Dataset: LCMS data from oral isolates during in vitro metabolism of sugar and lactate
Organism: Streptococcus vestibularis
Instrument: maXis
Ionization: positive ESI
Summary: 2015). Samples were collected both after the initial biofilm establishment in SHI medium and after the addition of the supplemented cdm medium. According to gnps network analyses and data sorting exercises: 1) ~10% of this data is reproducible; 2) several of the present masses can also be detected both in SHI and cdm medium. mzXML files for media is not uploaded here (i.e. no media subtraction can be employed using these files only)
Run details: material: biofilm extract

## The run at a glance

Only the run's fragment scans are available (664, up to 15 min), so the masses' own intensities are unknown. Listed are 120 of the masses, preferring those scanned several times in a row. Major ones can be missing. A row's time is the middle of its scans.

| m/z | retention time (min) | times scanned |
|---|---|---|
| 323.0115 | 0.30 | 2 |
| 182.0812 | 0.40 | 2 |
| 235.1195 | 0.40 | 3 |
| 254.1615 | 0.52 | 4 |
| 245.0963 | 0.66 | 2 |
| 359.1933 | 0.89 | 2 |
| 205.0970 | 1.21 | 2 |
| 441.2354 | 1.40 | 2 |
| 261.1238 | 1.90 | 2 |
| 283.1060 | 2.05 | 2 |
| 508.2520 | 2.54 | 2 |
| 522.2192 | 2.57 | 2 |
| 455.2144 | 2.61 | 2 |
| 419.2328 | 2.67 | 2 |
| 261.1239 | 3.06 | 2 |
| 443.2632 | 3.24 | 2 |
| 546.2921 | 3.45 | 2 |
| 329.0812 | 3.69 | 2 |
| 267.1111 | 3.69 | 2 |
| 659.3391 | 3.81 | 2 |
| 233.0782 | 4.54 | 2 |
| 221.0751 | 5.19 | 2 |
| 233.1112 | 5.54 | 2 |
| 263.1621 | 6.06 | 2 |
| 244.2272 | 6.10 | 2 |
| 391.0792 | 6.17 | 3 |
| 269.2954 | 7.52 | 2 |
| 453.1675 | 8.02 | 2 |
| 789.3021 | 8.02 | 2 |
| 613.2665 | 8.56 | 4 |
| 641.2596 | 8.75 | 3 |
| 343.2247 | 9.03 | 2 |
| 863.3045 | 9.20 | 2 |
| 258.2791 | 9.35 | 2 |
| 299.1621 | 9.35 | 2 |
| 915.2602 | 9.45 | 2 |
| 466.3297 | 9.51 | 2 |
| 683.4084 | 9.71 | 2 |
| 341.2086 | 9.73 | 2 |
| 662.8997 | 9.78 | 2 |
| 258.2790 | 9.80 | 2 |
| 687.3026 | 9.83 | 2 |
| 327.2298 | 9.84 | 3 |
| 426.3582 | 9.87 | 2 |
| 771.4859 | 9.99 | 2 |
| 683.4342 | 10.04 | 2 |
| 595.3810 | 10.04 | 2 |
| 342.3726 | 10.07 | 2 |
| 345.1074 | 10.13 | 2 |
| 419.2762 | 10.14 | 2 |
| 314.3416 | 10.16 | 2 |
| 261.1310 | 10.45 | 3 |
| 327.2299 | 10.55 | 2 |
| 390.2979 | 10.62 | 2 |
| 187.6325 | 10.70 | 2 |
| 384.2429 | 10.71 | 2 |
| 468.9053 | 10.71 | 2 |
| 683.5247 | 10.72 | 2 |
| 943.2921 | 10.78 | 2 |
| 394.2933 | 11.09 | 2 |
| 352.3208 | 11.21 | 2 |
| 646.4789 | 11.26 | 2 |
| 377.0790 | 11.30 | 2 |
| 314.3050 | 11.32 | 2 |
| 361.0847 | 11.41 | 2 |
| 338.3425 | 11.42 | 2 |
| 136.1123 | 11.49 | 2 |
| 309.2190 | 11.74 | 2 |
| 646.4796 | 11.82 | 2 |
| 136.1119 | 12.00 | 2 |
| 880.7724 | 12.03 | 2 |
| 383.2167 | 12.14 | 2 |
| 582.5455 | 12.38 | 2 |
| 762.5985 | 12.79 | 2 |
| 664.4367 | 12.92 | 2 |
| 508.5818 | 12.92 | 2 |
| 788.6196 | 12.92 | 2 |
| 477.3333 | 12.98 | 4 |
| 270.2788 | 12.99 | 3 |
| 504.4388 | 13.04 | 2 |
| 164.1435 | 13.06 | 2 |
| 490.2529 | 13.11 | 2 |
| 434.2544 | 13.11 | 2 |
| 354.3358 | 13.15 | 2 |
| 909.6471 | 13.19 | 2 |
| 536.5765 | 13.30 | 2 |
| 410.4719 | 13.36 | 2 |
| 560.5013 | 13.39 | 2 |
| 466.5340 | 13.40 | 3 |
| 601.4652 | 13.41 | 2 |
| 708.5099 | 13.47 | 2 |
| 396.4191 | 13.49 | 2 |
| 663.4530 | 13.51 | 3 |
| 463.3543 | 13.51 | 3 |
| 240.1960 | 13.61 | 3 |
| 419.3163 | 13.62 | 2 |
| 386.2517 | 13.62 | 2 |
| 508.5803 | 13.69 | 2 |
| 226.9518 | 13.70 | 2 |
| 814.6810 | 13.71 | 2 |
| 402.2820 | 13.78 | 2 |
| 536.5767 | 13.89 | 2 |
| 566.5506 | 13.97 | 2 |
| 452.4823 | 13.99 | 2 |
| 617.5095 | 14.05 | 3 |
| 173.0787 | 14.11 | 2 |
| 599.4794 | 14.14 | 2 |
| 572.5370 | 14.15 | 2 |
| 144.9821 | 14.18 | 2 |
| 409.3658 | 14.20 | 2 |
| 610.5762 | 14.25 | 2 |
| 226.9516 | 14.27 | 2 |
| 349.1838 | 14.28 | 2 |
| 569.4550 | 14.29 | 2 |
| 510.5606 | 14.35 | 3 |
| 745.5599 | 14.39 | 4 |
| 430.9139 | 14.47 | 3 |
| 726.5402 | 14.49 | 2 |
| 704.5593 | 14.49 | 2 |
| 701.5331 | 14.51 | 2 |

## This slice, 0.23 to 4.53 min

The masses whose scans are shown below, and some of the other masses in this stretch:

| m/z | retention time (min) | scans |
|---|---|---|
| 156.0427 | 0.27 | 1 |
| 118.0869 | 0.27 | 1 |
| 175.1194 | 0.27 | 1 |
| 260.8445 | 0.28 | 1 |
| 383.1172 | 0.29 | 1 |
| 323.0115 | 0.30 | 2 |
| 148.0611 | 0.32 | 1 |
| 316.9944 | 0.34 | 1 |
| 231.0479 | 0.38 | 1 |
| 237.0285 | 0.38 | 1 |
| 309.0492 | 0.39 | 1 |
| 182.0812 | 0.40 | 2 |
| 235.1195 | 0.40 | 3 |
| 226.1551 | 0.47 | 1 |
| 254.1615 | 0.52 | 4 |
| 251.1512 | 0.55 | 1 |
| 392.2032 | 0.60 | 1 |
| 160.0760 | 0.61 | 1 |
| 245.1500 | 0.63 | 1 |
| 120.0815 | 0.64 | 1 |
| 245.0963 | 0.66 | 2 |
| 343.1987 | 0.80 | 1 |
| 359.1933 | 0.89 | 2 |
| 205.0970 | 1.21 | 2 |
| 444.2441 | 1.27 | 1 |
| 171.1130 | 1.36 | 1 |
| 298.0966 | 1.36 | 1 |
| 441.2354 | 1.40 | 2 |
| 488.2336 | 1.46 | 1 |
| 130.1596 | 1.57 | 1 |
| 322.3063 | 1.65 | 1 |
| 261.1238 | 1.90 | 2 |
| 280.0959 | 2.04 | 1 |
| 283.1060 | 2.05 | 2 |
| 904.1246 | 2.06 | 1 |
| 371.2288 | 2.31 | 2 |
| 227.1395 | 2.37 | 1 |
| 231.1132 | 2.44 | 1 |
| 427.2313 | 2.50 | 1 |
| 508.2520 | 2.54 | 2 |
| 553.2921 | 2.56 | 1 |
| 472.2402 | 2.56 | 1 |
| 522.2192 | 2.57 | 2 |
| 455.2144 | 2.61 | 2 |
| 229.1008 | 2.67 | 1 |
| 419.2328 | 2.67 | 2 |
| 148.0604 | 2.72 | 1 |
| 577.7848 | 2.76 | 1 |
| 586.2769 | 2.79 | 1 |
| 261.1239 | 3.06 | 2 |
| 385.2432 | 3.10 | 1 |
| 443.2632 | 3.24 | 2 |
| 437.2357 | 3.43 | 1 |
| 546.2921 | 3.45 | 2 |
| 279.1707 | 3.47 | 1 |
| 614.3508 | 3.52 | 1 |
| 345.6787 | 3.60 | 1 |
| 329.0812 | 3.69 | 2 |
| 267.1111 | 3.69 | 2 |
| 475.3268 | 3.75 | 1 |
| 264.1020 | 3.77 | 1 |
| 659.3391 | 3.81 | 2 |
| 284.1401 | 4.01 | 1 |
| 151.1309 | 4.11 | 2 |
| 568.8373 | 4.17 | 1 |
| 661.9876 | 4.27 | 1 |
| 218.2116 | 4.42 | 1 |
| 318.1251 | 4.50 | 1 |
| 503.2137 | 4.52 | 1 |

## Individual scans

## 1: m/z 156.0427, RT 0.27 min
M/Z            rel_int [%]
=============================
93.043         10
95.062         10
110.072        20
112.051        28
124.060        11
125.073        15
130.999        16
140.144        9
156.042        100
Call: Best ion formula, uncertain: C5H11KNO2+. This ion alone may not settle the call.

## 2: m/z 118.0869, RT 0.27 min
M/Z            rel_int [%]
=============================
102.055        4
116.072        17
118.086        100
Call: Best ion formula, uncertain: C5H12NO2+.

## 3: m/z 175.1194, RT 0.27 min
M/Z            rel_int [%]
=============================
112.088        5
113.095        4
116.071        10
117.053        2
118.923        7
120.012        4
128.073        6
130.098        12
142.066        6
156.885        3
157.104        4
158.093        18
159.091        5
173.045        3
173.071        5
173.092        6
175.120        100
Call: Tentatively Arginine, NC(N)=NCCCC(N)C(=O)O or a related isomer (C6H14N4O2, [M+H]+). (p = 0.60). Class: Carboxylic acids and derivatives.
Candidates for C6H14N4O2 [M+H]+, with the chance of each: Arginine, NC(N)=NCCCC(N)C(=O)O: 39% | other: 61%
Annotated peaks: 112.088 C5H10N3+ (CH5NO2 lost) | 116.071 C5H10NO2+ (CH5N3 lost) | 130.098 C5H12N3O+ (CH3NO lost) | 158.093 C6H12N3O2+ (NH3 lost) | 175.120 C6H15N4O2+ (precursor)

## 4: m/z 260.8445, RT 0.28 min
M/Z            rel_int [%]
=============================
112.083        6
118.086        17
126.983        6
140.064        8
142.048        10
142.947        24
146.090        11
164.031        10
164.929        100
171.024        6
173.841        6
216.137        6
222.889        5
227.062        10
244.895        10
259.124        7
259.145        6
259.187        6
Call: No annotation.

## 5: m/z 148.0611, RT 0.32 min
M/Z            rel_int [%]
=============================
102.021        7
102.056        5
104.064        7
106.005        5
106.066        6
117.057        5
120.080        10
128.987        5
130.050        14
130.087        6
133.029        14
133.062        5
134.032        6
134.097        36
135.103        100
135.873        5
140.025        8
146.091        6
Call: Best ion formula, uncertain: C5H10NO4+. A better scan would help confirm this. Much of the strong signal is not assigned to this ion.

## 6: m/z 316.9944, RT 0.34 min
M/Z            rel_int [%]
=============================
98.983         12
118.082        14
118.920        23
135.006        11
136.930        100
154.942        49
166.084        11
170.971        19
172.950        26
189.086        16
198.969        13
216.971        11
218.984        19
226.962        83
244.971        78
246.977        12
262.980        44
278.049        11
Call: Neutral losses: C6H10O5 to 154.942, C6H12O6 to 136.930.

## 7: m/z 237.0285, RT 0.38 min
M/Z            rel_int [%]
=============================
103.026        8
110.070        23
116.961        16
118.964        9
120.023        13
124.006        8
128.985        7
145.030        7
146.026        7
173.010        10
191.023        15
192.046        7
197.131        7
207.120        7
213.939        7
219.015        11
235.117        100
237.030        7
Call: Neutral losses: H2O to 219.015, CH2O2 to 191.023.

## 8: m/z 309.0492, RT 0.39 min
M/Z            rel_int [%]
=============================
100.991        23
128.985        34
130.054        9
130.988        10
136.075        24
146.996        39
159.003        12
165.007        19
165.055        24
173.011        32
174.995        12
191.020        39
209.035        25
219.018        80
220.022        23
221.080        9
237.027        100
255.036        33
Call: Likely metal adduct ion. (p = 0.73)

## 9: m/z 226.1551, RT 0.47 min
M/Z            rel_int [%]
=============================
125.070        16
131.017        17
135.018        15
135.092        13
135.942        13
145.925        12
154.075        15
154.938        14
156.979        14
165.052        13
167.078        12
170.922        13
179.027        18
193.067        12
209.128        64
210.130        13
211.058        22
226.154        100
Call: The ion is C11H20N3O2+. A better scan would help confirm this. Much of the strong signal is not assigned to this ion.

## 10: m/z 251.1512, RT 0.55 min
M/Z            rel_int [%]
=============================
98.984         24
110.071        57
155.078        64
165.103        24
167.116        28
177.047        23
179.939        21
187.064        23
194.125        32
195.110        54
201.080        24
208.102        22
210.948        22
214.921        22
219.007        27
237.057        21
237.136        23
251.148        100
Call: The ion is C12H19N4O2+. A better scan would help confirm this. Much of the strong signal is not assigned to this ion.

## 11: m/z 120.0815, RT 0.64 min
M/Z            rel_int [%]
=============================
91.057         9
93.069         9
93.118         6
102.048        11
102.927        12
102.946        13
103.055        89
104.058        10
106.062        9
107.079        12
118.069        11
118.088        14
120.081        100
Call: The ion is C8H10N+. A better scan would help confirm this. (p = 0.98).
Annotated peaks: 93.069 C7H9+ (HCN lost) | 103.055 C8H7+ (NH3 lost) | 120.081 C8H10N+ (precursor)

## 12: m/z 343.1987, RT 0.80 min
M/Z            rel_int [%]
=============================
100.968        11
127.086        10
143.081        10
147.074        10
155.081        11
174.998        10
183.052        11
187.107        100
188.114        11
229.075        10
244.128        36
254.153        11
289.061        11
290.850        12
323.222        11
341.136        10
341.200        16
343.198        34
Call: Best ion formula, uncertain: C15H27N4O5+. A better scan would help confirm this. (p = 0.68).
Candidates for C15H26N4O5 [M+H]+, with the chance of each: CC(NC(=O)C1CCCN1C(=O)CNC(=O)C(N)C(C)C)C(=O)O (in silico): 14% | other: 86%
Annotated peaks: 127.086 C6H11N2O+ | 143.081 C6H11N2O2+ | 147.074 C5H11N2O3+ (C10H16N2O2 lost) | 155.081 C7H11N2O2+ (C8H16N2O3 lost) | 187.107 C8H15N2O3+ (C7H12N2O2 lost) | 244.128 C10H18N3O4+ (C5H9NO lost) | 343.198 C15H27N4O5+ (precursor)

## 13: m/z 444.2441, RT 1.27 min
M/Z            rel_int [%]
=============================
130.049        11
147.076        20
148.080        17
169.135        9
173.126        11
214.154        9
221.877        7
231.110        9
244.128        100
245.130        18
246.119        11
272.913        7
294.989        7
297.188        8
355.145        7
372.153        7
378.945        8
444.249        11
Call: Best ion formula, uncertain: C19H34N5O7+. The call may need more than this one scan. (p = 0.52).
Annotated peaks: 130.049 C5H8NO3+ | 147.076 C5H11N2O3+ | 169.135 C9H17N2O+ | 214.154 C10H20N3O2+ | 244.128 C10H18N3O4+ | 246.119 C8H16N5O4+ (C11H18O3 lost) | 297.188 C13H29O7+ (C6H5N5 lost) | 372.153 C14H22N5O7+ (C5H12 lost) | 444.249 C19H34N5O7+ (precursor)

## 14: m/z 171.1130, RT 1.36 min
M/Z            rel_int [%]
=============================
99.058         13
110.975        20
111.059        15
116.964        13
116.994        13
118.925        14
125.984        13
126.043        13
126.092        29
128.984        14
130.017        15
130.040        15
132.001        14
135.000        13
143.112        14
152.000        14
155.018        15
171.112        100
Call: Best ion formula, uncertain: C8H15N2O2+. Much of the strong signal is not assigned to this ion.

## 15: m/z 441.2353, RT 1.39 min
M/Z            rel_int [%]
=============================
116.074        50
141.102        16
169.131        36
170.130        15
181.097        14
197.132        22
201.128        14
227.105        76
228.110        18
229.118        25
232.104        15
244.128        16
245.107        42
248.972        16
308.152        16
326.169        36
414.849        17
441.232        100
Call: Likely formula C20H32N4O7 ([M+H]+, ion C20H33N4O7+). A better scan would help confirm this. (p = 0.90).
Candidates for C20H32N4O7 [M+H]+, with the chance of each: CC(C)C(NC(=O)C1CCCN1)C(=O)NC(CCC(=O)O)C(=O)N1CCCC1C(=O)O (in silico): 12% | other: 88%
Annotated peaks: 141.102 C7H13N2O+ | 181.097 C9H13N2O2+ | 197.132 C15H17+ | 201.128 C14H17O+ | 229.118 C10H17N2O4+ | 244.128 C10H18N3O4+ (C10H15NO3 lost) | 245.107 C5H17N4O7+ (C15H16 lost) | 326.169 C15H24N3O5+ (C5H9NO2 lost) | 441.232 C20H33N4O7+ (precursor)

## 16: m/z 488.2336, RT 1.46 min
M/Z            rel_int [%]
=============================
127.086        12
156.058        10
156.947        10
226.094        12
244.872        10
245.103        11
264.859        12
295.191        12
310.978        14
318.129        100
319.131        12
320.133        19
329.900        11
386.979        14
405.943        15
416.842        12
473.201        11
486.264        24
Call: [M+H]+ of C24H33N5O4S; probably Cc1ncsc1-c1ccc(CNC(=O)C2CC(O)CN2C(=O)C(NC(=O)CN)C(C)(C)C)cc1 or a near isomer.

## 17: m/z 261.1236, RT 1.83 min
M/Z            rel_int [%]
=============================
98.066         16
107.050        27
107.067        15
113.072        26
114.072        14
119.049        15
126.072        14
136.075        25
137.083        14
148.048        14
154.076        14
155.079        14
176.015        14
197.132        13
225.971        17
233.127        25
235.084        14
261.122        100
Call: Tentatively cyclo(tyrosyl-prolyl), O=C1NC(Cc2ccc(O)cc2)C(=O)N2CCCC12 or a related isomer (C14H16N2O3, [M+H]+).

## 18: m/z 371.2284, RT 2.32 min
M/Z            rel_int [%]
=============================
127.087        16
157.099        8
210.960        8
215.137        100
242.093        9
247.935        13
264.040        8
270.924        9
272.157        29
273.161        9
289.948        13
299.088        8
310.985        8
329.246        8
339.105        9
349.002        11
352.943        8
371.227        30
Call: Likely formula C17H30N4O5 ([M+H]+, ion C17H31N4O5+). (p = 0.82). Class: Polypeptides. A better scan would help confirm this.
Candidates for C17H30N4O5 [M+H]+, with the chance of each: CC(C)C(N)C(=O)NCC(=O)N1CCCC1C(=O)NC(C(=O)O)C(C)C (in silico): 18% | other: 82%
Annotated peaks: 127.087 C6H11N2O+ | 215.137 C10H19N2O3+ (C7H12N2O2 lost) | 371.227 C17H31N4O5+ (precursor)

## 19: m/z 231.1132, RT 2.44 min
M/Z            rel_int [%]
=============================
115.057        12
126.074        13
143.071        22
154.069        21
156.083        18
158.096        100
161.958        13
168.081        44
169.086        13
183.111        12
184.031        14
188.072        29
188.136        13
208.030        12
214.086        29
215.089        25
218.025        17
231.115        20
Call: The ion is C13H15N2O2+.

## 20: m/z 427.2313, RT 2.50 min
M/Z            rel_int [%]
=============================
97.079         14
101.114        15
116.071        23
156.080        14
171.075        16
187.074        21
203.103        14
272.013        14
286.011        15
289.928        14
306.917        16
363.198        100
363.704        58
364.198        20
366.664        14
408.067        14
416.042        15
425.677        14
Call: By mass alone: 116.071 C5H10NO2+.

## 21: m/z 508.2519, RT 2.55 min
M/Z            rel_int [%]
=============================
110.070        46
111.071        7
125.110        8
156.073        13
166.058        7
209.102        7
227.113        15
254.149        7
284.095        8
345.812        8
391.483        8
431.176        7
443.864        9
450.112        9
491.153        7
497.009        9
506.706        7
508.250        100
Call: Likely formula C22H33N7O7 ([M+H]+, ion C22H34N7O7+). (p = 0.86). Class: Polypeptides. A better scan would help confirm this.
Candidates for C22H33N7O7 [M+H]+, with the chance of each: CC(C)CC(NC(=O)CNC(=O)C1CCC(=O)N1)C(=O)NC(Cc1cnc[nH]1)C(=O)NC(C)C(=O)O (in silico): 6% | CCC(C)C(NC(=O)CNC(=O)C1CCC(=O)N1)C(=O)NC(Cc1cnc[nH]1)C(=O)NC(C)C(=O)O (in silico): 4% | other: 90%
Annotated peaks: 110.070 C5H8N3+ | 254.149 C12H20N3O3+ | 508.250 C22H34N7O7+ (precursor)

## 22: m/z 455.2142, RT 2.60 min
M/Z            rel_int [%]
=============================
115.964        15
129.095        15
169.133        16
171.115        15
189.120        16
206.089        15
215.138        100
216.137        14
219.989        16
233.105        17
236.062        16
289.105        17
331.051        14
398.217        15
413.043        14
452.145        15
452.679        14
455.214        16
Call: Likely formula C20H30N4O8 ([M+H]+, ion C20H31N4O8+). A better scan would help confirm this. (p = 0.88).
Candidates for C20H30N4O8 [M+H]+, with the chance of each: CC(C)C(NC(=O)C1CCCN1C(=O)C(CCC(=O)O)NC(=O)C1CCC(=O)N1)C(=O)O (in silico): 18% | other: 82%
Annotated peaks: 169.133 C9H17N2O+ | 171.115 C13H15+ | 215.138 C10H19N2O3+ | 216.137 C14H18NO+ | 455.214 C20H31N4O8+ (precursor)

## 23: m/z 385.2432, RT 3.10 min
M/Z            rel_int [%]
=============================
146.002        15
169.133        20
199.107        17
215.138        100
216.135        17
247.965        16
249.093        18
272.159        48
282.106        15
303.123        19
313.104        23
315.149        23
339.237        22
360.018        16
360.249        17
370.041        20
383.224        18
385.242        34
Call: Best ion formula, uncertain: C18H33N4O5+. A better scan would help confirm this. (p = 0.81).
Annotated peaks: 169.133 C9H17N2O+ | 199.107 C9H15N2O3+ (C9H18N2O2 lost) | 215.138 C10H19N2O3+ (C8H14N2O2 lost) | 272.159 C12H22N3O4+ (C6H11NO lost) | 339.237 C17H31N4O3+ (CH2O2 lost) | 385.242 C18H33N4O5+ (precursor)

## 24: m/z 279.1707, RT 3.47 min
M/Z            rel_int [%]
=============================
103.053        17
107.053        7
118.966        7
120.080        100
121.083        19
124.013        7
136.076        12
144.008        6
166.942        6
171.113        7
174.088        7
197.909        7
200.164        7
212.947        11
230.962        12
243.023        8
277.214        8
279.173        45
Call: Tentatively Phenylalanylisoleucine, CCC(C)C(NC(=O)C(N)Cc1ccccc1)C(=O)O or a related isomer (C15H22N2O3, [M+H]+). (p = 0.58). Class: Carboxylic acids and derivatives.
Annotated peaks: 103.053 C8H7+ (C7H16N2O3 lost) | 120.080 C8H10N+ (C7H13NO3 lost) | 136.076 C8H10NO+ (C7H13NO2 lost) | 171.113 C8H15N2O2+ (C7H8O lost)

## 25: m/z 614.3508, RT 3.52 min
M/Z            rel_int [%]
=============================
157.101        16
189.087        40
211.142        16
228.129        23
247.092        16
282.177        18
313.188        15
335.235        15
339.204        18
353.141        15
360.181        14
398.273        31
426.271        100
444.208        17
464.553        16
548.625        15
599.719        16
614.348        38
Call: Likely formula C27H47N7O9 ([M+H]+, ion C27H48N7O9+). A better scan would help confirm this. (p = 0.74).
Annotated peaks: 157.101 C12H13+ | 228.129 C5H18N5O5+ | 282.177 C9H24N5O5+ | 444.208 C18H30N5O8+ (C9H18N2O lost) | 614.348 C27H48N7O9+ (precursor)

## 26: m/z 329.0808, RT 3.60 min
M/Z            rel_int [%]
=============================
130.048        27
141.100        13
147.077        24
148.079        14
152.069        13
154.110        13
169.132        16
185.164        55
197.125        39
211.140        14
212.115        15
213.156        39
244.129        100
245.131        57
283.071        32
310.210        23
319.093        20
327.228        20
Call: Neutral losses: CH2O2 to 283.071.

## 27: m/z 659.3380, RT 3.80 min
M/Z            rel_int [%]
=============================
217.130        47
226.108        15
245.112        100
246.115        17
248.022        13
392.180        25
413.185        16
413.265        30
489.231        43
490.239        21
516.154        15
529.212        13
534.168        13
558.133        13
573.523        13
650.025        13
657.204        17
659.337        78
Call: Tentatively CC(NC(=O)C(N)C(C)C)C(=O)N1CCCC1C(=O)NC(Cc1ccccc1)C(=O)N1CCCC1C(=O)NC(CCC(=O)O)C(=O)O or a related isomer (C32H46N6O9, [M+H]+). A better scan would help confirm this. (p = 0.61).
Annotated peaks: 217.130 C8H17N4O3+ | 413.185 C21H25N4O5+ | 490.239 C26H36NO8+ (C6H11N5O lost) | 529.212 C27H33N2O9+ (C5H14N4 lost) | 659.337 C32H47N6O9+ (precursor)

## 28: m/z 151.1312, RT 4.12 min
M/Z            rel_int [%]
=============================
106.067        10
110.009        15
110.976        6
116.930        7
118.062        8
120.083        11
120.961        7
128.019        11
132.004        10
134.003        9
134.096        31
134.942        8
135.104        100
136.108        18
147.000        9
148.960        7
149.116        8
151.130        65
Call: By mass alone: 149.116 C7H17O3+.

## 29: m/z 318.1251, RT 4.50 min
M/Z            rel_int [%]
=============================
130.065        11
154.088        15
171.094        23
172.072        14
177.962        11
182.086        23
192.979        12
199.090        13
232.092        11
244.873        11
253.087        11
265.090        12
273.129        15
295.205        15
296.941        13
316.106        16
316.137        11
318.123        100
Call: By mass alone: 154.088 C8H12NO2+, 130.065 C9H8N+.

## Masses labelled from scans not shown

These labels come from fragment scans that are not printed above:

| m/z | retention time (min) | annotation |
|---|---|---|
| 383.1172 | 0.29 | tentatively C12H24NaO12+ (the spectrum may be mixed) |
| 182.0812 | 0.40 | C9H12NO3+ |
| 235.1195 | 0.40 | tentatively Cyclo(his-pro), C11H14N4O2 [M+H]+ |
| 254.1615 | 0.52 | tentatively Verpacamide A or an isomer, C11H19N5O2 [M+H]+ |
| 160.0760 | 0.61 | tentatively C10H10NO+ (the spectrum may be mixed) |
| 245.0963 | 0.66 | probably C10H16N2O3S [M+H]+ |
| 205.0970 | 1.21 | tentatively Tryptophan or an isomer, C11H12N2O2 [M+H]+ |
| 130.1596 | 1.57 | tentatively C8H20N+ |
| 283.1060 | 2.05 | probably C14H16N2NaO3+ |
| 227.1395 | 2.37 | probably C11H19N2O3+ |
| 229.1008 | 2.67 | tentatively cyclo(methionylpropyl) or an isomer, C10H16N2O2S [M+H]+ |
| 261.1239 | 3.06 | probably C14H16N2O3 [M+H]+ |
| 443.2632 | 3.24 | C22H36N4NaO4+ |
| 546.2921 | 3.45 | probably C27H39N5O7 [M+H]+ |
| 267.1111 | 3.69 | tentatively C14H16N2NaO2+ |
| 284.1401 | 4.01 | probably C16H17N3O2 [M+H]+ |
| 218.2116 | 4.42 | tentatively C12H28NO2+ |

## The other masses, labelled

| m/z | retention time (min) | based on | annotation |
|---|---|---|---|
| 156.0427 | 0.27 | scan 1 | tentatively C5H11KNO2+ |
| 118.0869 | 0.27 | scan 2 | tentatively C5H12NO2+ |
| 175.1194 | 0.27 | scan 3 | tentatively Arginine or an isomer, C6H14N4O2 [M+H]+ |
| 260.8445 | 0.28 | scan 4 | unknown |
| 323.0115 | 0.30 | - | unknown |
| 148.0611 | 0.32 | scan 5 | tentatively C5H10NO4+ (the spectrum may be mixed) |
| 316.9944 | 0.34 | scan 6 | unknown |
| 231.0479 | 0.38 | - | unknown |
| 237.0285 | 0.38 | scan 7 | unknown |
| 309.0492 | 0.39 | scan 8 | probably a metal adduct ion |
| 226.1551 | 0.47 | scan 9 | probably C11H20N3O2+ (the spectrum may be mixed) |
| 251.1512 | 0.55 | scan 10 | probably C12H19N4O2+ (the spectrum may be mixed) |
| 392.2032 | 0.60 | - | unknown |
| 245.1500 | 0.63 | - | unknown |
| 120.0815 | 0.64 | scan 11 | probably C8H10N+ |
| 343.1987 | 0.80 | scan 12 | tentatively C15H27N4O5+ |
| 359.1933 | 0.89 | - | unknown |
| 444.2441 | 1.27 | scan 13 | tentatively C19H34N5O7+ |
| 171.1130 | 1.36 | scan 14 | tentatively C8H15N2O2+ (the spectrum may be mixed) |
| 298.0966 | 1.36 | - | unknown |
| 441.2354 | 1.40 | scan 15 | probably C20H32N4O7 [M+H]+ |
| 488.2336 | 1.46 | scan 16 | likely Cc1ncsc1-c1ccc(CNC(=O)C2CC(O)CN2C(=O)C(NC(=O)CN)C(C)(C)C)cc1 or an isomer, C24H33N5O4S [M+H]+ |
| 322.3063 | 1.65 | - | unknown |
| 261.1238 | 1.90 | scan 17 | tentatively cyclo(tyrosyl-prolyl) or an isomer, C14H16N2O3 [M+H]+ |
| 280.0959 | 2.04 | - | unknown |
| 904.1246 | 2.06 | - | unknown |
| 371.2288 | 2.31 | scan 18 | probably C17H30N4O5 [M+H]+ |
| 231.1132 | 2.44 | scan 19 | probably C13H15N2O2+ |
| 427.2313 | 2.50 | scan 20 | unknown |
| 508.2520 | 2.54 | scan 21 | probably C22H33N7O7 [M+H]+ |
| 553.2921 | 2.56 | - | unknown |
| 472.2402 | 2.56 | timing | probably [M+NH4]+ of the molecule that gives 455.2144 (C20H30N4O8) |
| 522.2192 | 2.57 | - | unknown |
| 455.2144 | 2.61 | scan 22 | probably C20H30N4O8 [M+H]+ |
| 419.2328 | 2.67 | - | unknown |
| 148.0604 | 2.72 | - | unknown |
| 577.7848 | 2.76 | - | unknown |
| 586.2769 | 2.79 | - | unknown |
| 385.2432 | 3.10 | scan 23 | tentatively C18H33N4O5+ |
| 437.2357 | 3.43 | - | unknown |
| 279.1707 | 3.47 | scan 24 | tentatively Phenylalanylisoleucine or an isomer, C15H22N2O3 [M+H]+ |
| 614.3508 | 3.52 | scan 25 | probably C27H47N7O9 [M+H]+ |
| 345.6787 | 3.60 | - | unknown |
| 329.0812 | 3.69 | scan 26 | unknown |
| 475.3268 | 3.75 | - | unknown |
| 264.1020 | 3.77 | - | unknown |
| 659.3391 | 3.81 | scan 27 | tentatively CC(NC(=O)C(N)C(C)C)C(=O)N1CCCC1C(=O)NC(Cc1ccccc1)C(=O)N1CCCC1C(=O)NC(CCC(=O)O)C(=O)O or an isomer, C32H46N6O9 [M+H]+ |
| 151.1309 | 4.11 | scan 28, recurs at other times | unknown (perhaps background, or a peak's tail) |
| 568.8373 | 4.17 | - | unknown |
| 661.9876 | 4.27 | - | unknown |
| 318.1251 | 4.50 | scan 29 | unknown |
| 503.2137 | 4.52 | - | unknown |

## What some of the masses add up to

- At 2.61 min, 2 masses probably come from one molecule, C20H30N4O8: 455.2144 [M+H]+ and 472.2402 [M+NH4]+.